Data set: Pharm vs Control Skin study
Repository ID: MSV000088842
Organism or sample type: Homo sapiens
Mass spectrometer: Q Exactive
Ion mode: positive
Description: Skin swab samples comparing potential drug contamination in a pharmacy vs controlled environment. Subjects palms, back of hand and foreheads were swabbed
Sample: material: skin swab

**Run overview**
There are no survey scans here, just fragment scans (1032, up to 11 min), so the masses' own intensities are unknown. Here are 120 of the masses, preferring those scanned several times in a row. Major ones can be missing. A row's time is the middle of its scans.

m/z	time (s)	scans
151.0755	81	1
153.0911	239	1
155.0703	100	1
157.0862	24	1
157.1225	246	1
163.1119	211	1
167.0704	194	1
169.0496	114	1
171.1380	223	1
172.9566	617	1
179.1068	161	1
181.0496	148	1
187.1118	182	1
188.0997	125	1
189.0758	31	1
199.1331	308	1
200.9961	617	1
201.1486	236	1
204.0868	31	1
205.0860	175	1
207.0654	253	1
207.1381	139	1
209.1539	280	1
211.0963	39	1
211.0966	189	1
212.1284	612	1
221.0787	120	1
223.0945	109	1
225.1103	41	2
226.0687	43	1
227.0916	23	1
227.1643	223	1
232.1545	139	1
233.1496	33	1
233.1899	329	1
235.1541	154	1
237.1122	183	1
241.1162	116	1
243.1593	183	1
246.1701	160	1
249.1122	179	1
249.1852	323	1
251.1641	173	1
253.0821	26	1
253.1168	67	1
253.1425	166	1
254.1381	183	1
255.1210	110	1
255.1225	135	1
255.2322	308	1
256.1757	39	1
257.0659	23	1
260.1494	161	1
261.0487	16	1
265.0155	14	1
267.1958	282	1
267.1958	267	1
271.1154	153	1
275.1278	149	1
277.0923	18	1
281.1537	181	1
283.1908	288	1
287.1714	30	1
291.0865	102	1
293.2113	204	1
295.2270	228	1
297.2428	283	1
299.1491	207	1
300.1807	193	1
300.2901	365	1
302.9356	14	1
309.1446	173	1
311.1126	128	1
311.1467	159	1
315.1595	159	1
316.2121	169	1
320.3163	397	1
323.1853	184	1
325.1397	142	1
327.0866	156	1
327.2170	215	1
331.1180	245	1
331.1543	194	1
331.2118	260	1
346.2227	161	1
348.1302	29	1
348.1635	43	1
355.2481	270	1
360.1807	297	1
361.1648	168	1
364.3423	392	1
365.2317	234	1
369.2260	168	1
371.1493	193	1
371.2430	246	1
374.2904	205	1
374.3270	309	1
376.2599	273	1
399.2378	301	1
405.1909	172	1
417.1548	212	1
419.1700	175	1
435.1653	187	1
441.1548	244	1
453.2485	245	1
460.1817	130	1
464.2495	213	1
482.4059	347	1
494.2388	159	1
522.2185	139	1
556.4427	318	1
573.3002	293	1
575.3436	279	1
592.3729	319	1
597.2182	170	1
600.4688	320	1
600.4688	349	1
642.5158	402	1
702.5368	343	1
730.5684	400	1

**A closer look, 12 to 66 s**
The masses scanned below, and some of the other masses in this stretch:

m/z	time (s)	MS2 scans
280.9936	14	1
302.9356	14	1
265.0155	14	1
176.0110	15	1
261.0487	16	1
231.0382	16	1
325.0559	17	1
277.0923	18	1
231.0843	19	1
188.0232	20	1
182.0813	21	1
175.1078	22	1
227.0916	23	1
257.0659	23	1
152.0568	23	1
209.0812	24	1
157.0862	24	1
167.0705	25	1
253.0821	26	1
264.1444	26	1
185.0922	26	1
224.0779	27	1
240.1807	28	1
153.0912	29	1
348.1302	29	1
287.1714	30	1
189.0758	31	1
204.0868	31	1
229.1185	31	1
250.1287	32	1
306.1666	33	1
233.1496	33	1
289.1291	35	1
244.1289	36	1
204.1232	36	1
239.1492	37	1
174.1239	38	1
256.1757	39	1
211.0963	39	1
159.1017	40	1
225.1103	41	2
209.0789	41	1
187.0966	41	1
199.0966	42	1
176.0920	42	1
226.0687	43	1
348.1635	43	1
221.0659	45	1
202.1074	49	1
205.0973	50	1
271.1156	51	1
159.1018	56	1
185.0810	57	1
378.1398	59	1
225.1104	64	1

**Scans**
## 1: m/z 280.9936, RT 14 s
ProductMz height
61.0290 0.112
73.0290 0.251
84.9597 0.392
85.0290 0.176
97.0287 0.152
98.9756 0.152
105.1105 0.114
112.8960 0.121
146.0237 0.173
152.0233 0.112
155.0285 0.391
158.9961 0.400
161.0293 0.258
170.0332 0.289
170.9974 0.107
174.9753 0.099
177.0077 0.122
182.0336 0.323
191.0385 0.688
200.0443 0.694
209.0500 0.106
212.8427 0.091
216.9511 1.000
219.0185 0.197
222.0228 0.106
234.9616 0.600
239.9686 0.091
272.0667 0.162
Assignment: Low-mass fragments fit 73.0290 C3H5O2+. No confident formula. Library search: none.

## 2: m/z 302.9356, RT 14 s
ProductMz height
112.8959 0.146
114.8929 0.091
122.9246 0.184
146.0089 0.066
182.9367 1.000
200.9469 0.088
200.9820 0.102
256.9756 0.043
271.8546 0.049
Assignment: Reads as inorganic or metal-containing ion.

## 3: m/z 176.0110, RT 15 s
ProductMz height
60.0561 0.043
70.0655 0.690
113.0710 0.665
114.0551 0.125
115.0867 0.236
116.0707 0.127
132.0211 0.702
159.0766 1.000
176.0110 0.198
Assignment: Mass differences fit CO2 to 132.0211. No confident formula. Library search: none.

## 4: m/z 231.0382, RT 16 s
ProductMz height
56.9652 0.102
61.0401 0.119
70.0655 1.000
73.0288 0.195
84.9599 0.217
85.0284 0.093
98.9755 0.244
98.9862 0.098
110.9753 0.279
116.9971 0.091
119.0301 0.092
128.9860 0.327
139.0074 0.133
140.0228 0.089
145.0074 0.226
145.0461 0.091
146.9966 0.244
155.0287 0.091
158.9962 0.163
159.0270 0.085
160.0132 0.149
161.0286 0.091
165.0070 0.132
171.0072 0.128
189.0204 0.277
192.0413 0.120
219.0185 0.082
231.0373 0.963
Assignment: Low-mass fragments fit 85.0284 C4H5O2+, 73.0288 C3H5O2+. No confident formula. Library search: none.

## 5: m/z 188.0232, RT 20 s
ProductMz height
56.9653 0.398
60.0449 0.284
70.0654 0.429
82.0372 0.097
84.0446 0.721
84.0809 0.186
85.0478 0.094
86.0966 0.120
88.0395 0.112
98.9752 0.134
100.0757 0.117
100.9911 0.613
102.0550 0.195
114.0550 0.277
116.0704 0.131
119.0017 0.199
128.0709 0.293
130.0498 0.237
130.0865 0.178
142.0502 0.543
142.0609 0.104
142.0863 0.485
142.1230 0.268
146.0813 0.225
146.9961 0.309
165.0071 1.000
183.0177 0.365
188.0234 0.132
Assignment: Probably not a sample metabolite as such: calcium adduct ion, CaC5H10NO4+.

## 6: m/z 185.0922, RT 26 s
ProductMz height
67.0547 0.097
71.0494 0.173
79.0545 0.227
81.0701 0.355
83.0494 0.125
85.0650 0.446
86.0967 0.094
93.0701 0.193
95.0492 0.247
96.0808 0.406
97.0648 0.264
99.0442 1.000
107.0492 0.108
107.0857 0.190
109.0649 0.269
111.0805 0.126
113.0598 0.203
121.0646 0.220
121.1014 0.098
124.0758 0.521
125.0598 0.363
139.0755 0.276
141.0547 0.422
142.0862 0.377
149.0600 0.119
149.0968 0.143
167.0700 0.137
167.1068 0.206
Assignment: Ion C8H13N2O3+, likely [M+H]+ of C8H12N2O3; structure open.
Annotated peaks:
67.0547 C5H7+
71.0494 C4H7O+
79.0545 C6H7+
81.0701 C6H9+
83.0494 C5H7O+
85.0650 C5H9O+
86.0967 C5H12N+ (C3HNO3 lost)
93.0701 C7H9+ (CH4N2O3 lost)
95.0492 C6H7O+ (C2H6N2O2 lost)
96.0808 C6H10N+ (C2H3NO3 lost)
97.0648 C6H9O+ (C2H4N2O2 lost)
99.0442 C5H7O2+ (C3H6N2O lost)
107.0492 C7H7O+ (CH6N2O2 lost)
109.0649 C7H9O+ (CH4N2O2 lost)
111.0805 C7H11O+ (CH2N2O2 lost)
113.0598 C6H9O2+ (C2H4N2O lost)
124.0758 C7H10NO+ (CH3NO2 lost)
125.0598 C7H9O2+ (CH4N2O lost)
141.0547 C7H9O3+ (CH4N2 lost)
142.0862 C7H12NO2+ (HNCO lost)

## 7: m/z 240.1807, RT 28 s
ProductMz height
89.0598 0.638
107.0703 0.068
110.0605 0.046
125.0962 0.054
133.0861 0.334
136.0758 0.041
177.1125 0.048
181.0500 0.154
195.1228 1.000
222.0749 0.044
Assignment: Likely 3,6,9,12-Tetraoxatetradecan-1-ol, CCOCCOCCOCCOCCO (C10H22O5, [M+NH4]+).
Annotated peaks:
89.0598 C4H9O2+
107.0703 C4H11O3+ (*OCCOCCO)
125.0962 C8H13O+
177.1125 C8H17O4+
195.1228 C8H19O5+ (C2H7N lost)
Ranked candidates for C10H22O5 [M+NH4]+:
3,6,9,12-Tetraoxatetradecan-1-ol, CCOCCOCCOCCOCCO 0.71
none of these 0.29

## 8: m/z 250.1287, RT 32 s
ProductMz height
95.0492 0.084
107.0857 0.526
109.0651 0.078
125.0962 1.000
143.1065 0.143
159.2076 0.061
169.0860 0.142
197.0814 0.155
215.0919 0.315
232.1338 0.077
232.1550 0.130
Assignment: Ion C10H20NO6+, likely [M+NH4]+ of C10H16O6; structure open.
Annotated peaks:
95.0492 C6H7O+
107.0857 C8H11+
109.0651 C7H9O+
125.0962 C8H13O+
143.1065 C8H15O2+
169.0860 C9H13O3+
197.0814 C10H13O4+ (2 H2O + NH3 lost)
215.0919 C10H15O5+ (H2O + NH3 lost)

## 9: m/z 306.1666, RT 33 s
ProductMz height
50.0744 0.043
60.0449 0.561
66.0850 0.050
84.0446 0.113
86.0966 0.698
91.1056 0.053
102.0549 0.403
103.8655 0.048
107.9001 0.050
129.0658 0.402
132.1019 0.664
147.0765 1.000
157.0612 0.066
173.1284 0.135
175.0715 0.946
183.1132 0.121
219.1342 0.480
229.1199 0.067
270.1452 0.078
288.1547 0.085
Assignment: Ion C12H24N3O6+, likely [M+H]+ of C12H23N3O6; structure open.
Annotated peaks:
60.0449 C2H6NO+
84.0446 C4H6NO+
86.0966 C5H12N+
102.0549 C4H8NO2+
129.0658 C5H9N2O2+
132.1019 C6H14NO2+
147.0765 C5H11N2O3+
157.0612 C6H9N2O3+
173.1284 C8H17N2O2+
175.0715 C6H11N2O4+
183.1132 C9H15N2O2+
219.1342 C9H19N2O4+ (C3H5NO2 lost)
270.1452 C12H20N3O4+ (2 H2O lost)
Ranked candidates for C12H23N3O6 [M+H]+:
Ser-Ser-Leu, CC(C)CC(NC(=O)C(CO)NC(=O)C(N)CO)C(=O)O 0.49
Ser-Ser-Ile, CCC(C)C(NC(=O)C(CO)NC(=O)C(N)CO)C(=O)O 0.10
none of these 0.41

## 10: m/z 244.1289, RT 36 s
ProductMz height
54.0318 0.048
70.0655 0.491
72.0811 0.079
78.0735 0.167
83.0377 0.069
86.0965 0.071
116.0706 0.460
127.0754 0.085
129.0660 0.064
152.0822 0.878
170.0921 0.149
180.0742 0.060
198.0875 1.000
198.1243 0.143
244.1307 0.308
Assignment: Mass differences fit CH2O2 to 198.1243, C2H6O to 198.0875. Formula candidates: C10H18N3O4+ 0.75. If right, neutral C10H17N3O4, [M+H]+. If C10H18N3O4+: assigned ions: 198.1243 C9H16N3O2+, 198.0875 C8H12N3O3+, 170.0921 C7H12N3O2+, 152.0822 C7H10N3O+, 129.0660 C5H9N2O2+, 127.0754 C7H11O2+, 116.0706 C5H10NO2+, 86.0965 C5H12N+, 72.0811 C4H10N+, 70.0655 C4H8N+. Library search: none.

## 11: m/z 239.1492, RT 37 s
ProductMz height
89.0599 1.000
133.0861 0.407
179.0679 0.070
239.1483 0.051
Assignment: Ion formula C10H23O6+; adduct and structure open. May be an in-source fragment.
Annotated peaks:
89.0599 C4H9O2+
133.0861 C6H13O3+
239.1483 C10H23O6+ (precursor)

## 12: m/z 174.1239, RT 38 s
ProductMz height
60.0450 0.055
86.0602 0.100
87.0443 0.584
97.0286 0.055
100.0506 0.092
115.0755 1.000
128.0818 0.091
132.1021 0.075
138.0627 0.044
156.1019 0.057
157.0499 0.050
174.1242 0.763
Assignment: Ion C7H16N3O2+, likely [M+H]+ of C7H15N3O2; structure open.
Annotated peaks:
60.0450 C2H6NO+
86.0602 C4H8NO+ (C3H8N2O lost)
87.0443 C4H7O2+ (C3H9N3 lost)
100.0506 C3H6N3O+ (C4H10O lost)
115.0755 C6H11O2+ (CH5N3 lost)
128.0818 C5H10N3O+ (C2H6O lost)
132.1021 C6H14NO2+ (CH2N2 lost)
174.1242 C7H16N3O2+ (precursor)
Ranked candidates for C7H15N3O2 [M+H]+:
ethyl 4-(diaminomethylideneamino)butanoate, CCOC(=O)CCCNC(=N)N (in silico) 0.17
none of these 0.83

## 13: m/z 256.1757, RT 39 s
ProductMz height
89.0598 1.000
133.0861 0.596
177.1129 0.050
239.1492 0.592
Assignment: pentaethylene glycol, OCCOCCOCCOCCOCCO; C10H22O6, [M+NH4]+. No standard was run. Likely class: Organooxygen compounds.
Annotated peaks:
89.0598 C4H9O2+ (*CCOCCO)
133.0861 C6H13O3+ (*CCOCCOCCO)
177.1129 C8H17O4+ (*CCOCCOCCOCCO)
239.1492 C10H23O6+ (NH3 lost)
Ranked candidates for C10H22O6 [M+NH4]+:
pentaethylene glycol, OCCOCCOCCOCCOCCO 0.91
none of these 0.09

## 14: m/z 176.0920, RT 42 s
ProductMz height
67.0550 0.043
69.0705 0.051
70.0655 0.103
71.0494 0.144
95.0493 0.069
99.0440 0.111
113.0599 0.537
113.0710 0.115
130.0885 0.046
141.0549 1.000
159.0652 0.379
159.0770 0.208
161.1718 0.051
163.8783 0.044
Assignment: Ion C7H14NO4+, likely [M+NH4]+ of C7H10O4; structure open.
Annotated peaks:
67.0550 C5H7+
69.0705 C5H9+
71.0494 C4H7O+
95.0493 C6H7O+
99.0440 C5H7O2+ (C2H7NO2 lost)
113.0599 C6H9O2+ (CH5NO2 lost)
141.0549 C7H9O3+ (H2O + NH3 lost)
159.0652 C7H11O4+ (NH3 lost)

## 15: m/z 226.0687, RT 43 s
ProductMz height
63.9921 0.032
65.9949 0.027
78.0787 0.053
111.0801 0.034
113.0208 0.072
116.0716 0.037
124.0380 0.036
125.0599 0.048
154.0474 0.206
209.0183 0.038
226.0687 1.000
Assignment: Best ion formula, uncertain: C8H13NNaO5+. A better scan would help confirm this.
Annotated peaks:
65.9949 CHNNaO+
111.0801 C7H11O+
113.0208 C3H6NaO3+
116.0716 C5H10NO2+
124.0380 C4H7NNaO2+
125.0599 C7H9O2+
154.0474 C5H9NNaO3+ (C3H4O2 lost)
226.0687 C8H13NNaO5+ (precursor)

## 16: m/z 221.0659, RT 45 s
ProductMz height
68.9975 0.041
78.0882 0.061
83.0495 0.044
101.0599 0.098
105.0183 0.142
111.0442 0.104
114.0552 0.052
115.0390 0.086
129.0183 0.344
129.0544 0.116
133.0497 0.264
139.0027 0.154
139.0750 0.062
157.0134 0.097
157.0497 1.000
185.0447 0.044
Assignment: Ion C8H13O7+, likely [M+H]+ of C8H12O7; structure open. Likely class: Carboxylic acids and derivatives.
Annotated peaks:
68.9975 C3HO2+
83.0495 C5H7O+
101.0599 C5H9O2+
105.0183 C3H5O4+
111.0442 C6H7O2+
115.0390 C5H7O3+
129.0183 C5H5O4+ (C3H8O3 lost)
129.0544 C6H9O3+ (C2H4O4 lost)
133.0497 C5H9O4+ (C3H4O3 lost)
157.0134 C6H5O5+
157.0497 C7H9O4+ (CH2O2 + H2O lost)
185.0447 C8H9O5+ (2 H2O lost)
Ranked candidates for C8H12O7 [M+H]+:
2-(2-ethoxy-2-oxoethyl)-2-hydroxybutanedioic acid, CCOC(=O)CC(O)(CC(=O)O)C(=O)O 0.07
2-ethoxypropane-1,2,3-tricarboxylic acid, CCOC(CC(=O)O)(CC(=O)O)C(=O)O 0.03
3-ethoxycarbonyl-3-hydroxypentanedioic acid, CCOC(=O)C(O)(CC(=O)O)CC(=O)O 0.03
none of these 0.87

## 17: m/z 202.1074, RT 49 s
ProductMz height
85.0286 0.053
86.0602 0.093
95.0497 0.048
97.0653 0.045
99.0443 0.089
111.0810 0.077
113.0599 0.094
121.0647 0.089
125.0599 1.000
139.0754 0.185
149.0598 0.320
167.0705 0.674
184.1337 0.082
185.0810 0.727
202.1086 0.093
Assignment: Ion formula C9H16NO4+; adduct and structure open.
Annotated peaks:
85.0286 C4H5O2+
95.0497 C6H7O+
97.0653 C6H9O+
99.0443 C5H7O2+
111.0810 C7H11O+ (C2H5NO3 lost)
113.0599 C6H9O2+ (C3H7NO2 lost)
121.0647 C8H9O+
125.0599 C7H9O2+ (C2H7NO2 lost)
139.0754 C8H11O2+ (CH5NO2 lost)
149.0598 C9H9O2+ (2 H2O + NH3 lost)
167.0705 C9H11O3+ (H2O + NH3 lost)
185.0810 C9H13O4+ (NH3 lost)
202.1086 C9H16NO4+ (precursor)

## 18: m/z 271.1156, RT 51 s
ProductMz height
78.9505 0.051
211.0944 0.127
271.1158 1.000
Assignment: Ion formula C11H20NaO6+; adduct and structure open. Another ion of the same compound would help confirm this.
Annotated peaks:
211.0944 C9H16NaO4+ (C2H4O2 lost)
271.1158 C11H20NaO6+ (precursor)

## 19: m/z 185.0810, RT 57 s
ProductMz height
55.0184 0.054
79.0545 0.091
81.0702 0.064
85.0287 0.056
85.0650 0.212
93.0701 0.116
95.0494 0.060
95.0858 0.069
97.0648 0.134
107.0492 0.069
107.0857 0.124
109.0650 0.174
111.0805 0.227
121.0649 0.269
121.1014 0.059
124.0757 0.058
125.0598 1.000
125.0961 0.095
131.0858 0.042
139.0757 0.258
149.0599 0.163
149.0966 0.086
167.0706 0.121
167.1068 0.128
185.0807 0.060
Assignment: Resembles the [M+H]+ spectrum of Hydroxyphenyllactic acid (O=C(O)C(O)Cc1ccc(O)cc1, m/z 183.0652); the precursor differs by +H2. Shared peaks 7, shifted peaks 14. That gives C9H12O4 ([M+H]+). The link is tentative.
Annotated peaks:
79.0545 C6H7+
81.0702 C6H9+
85.0287 C4H5O2+
93.0701 C7H9+ (C2H4O4 lost)
95.0494 C6H7O+ (C3H6O3 lost)
95.0858 C7H11+ (C2H2O4 lost)
97.0648 C6H9O+ (C3H4O3 lost)
107.0492 C7H7O+ (C2H6O3 lost)
109.0650 C7H9O+ (C2H4O3 lost)
111.0805 C7H11O+ (C2H2O3 lost)
121.0649 C8H9O+ (CH2O2 + H2O lost)
125.0598 C7H9O2+ (C2H4O2 lost)
139.0757 C8H11O2+ (CH2O2 lost)
149.0599 C9H9O2+ (2 H2O lost)
167.0706 C9H11O3+ (H2O lost)
185.0807 C9H13O4+ (precursor)

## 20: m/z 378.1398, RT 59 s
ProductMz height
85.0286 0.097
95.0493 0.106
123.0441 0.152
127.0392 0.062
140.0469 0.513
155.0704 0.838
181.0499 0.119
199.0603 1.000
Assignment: Glucosyringic acid, COc1cc(C(=O)O)cc(OC)c1OC1OC(CO)C(O)C(O)C1O or a close isomer (C15H20O10, [M+NH4]+).
Annotated peaks:
85.0286 C4H5O2+
95.0493 C6H7O+
123.0441 C7H7O2+
127.0392 C6H7O3+
140.0469 C7H8O3+•
155.0704 C8H11O3+
181.0499 C9H9O4+
199.0603 C9H11O5+
Ranked candidates for C15H20O10 [M+NH4]+:
Glucosyringic acid, COc1cc(C(=O)O)cc(OC)c1OC1OC(CO)C(O)C(O)C1O 0.40
Benzoic acid + 1O, 2MeO, O-Hex, COc1cc(C(=O)OC2OC(CO)C(O)C(O)C2O)cc(OC)c1O 0.12
none of these 0.48

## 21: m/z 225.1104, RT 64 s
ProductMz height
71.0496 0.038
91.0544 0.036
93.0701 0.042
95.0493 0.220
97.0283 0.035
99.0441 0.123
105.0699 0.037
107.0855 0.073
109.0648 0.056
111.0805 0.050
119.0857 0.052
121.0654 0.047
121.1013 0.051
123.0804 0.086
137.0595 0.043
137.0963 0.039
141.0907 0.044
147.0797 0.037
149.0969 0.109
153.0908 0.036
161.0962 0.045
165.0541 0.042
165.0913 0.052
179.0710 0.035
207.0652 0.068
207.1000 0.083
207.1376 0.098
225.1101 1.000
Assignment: Best ion formula, uncertain: C10H18NaO4+. The call may need more than this one scan.
Annotated peaks:
71.0496 C4H7O+
91.0544 C7H7+
93.0701 C7H9+
95.0493 C6H7O+
97.0283 C5H5O2+
99.0441 C5H7O2+
105.0699 C8H9+
107.0855 C8H11+
109.0648 C7H9O+
111.0805 C7H11O+
119.0857 C9H11+
121.0654 C8H9O+
121.1013 C9H13+
137.0595 C8H9O2+
137.0963 C9H13O+
141.0907 C8H13O2+ (C2H5NaO2 lost)
147.0797 C10H11O+
149.0969 C10H13O+
153.0908 C9H13O2+
165.0913 C10H13O2+
207.1000 C10H16NaO3+ (H2O lost)
225.1101 C10H18NaO4+ (precursor)

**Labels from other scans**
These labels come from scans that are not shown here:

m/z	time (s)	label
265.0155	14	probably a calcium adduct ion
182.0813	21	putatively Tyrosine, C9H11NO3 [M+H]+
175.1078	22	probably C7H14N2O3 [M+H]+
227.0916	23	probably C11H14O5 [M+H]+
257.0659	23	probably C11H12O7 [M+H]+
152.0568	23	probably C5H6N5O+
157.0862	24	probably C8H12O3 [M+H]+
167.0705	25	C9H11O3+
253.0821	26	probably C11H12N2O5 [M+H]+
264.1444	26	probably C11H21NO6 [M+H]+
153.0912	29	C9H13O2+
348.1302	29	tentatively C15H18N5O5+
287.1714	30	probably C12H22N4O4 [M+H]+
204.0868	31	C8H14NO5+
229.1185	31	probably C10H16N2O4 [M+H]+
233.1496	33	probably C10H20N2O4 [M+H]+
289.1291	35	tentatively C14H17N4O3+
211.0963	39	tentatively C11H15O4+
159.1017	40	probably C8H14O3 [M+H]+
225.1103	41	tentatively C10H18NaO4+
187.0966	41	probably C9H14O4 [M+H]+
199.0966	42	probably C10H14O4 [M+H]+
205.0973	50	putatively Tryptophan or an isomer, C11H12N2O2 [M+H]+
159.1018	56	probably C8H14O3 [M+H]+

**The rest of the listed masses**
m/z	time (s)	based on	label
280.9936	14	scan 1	no label
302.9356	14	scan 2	probably an inorganic or metal-containing ion
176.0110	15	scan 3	no label
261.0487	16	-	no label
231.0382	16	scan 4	no label
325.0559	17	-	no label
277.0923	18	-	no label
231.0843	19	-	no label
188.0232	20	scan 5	probably a calcium adduct ion
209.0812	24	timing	probably [M+H-H2O]+ of the molecule that gives 227.0916 (C11H14O5)
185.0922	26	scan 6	probably C8H12N2O3 [M+H]+
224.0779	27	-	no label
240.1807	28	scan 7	likely 3,6,9,12-Tetraoxatetradecan-1-ol, C10H22O5 [M+NH4]+, usually a lab contaminant
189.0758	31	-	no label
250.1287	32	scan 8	probably C10H16O6 [M+NH4]+
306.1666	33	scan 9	probably C12H23N3O6 [M+H]+
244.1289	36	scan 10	no label
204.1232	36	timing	probably [M+NH4]+ of the molecule that gives 187.0966 (C9H14O4)
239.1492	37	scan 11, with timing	probably [M+H]+ of the molecule that gives 256.1757 (pentaethylene glycol), usually a lab contaminant
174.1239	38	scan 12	probably C7H15N3O2 [M+H]+
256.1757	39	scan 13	pentaethylene glycol, C10H22O6 [M+NH4]+, usually a lab contaminant
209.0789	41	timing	probably [M+Na]+ of the molecule that gives 187.0966 (C9H14O4)
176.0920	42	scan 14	probably C7H10O4 [M+NH4]+
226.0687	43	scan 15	tentatively C8H13NNaO5+
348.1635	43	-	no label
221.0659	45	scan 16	probably C8H12O7 [M+H]+
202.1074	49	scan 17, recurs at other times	C9H16NO4+ (perhaps background, or a peak's tail)
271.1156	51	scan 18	probably C11H20NaO6+
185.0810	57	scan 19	probably C9H12O4 [M+H]+
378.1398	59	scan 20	Glucosyringic acid or an isomer, C15H20O10 [M+NH4]+
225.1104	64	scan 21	tentatively C10H18NaO4+

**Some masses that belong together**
- At 23 s, 2 masses probably come from one molecule, C11H14O5: 227.0916 [M+H]+ and 209.0812 [M+H-H2O]+.
- At 39 s, 2 masses probably come from one molecule, pentaethylene glycol (C10H22O6), usually a lab contaminant: 256.1757 [M+NH4]+ and 239.1492 [M+H]+.
- At 41 s, 3 masses probably come from one molecule, C9H14O4: 187.0966 [M+H]+, 209.0789 [M+Na]+ and 204.1232 [M+NH4]+.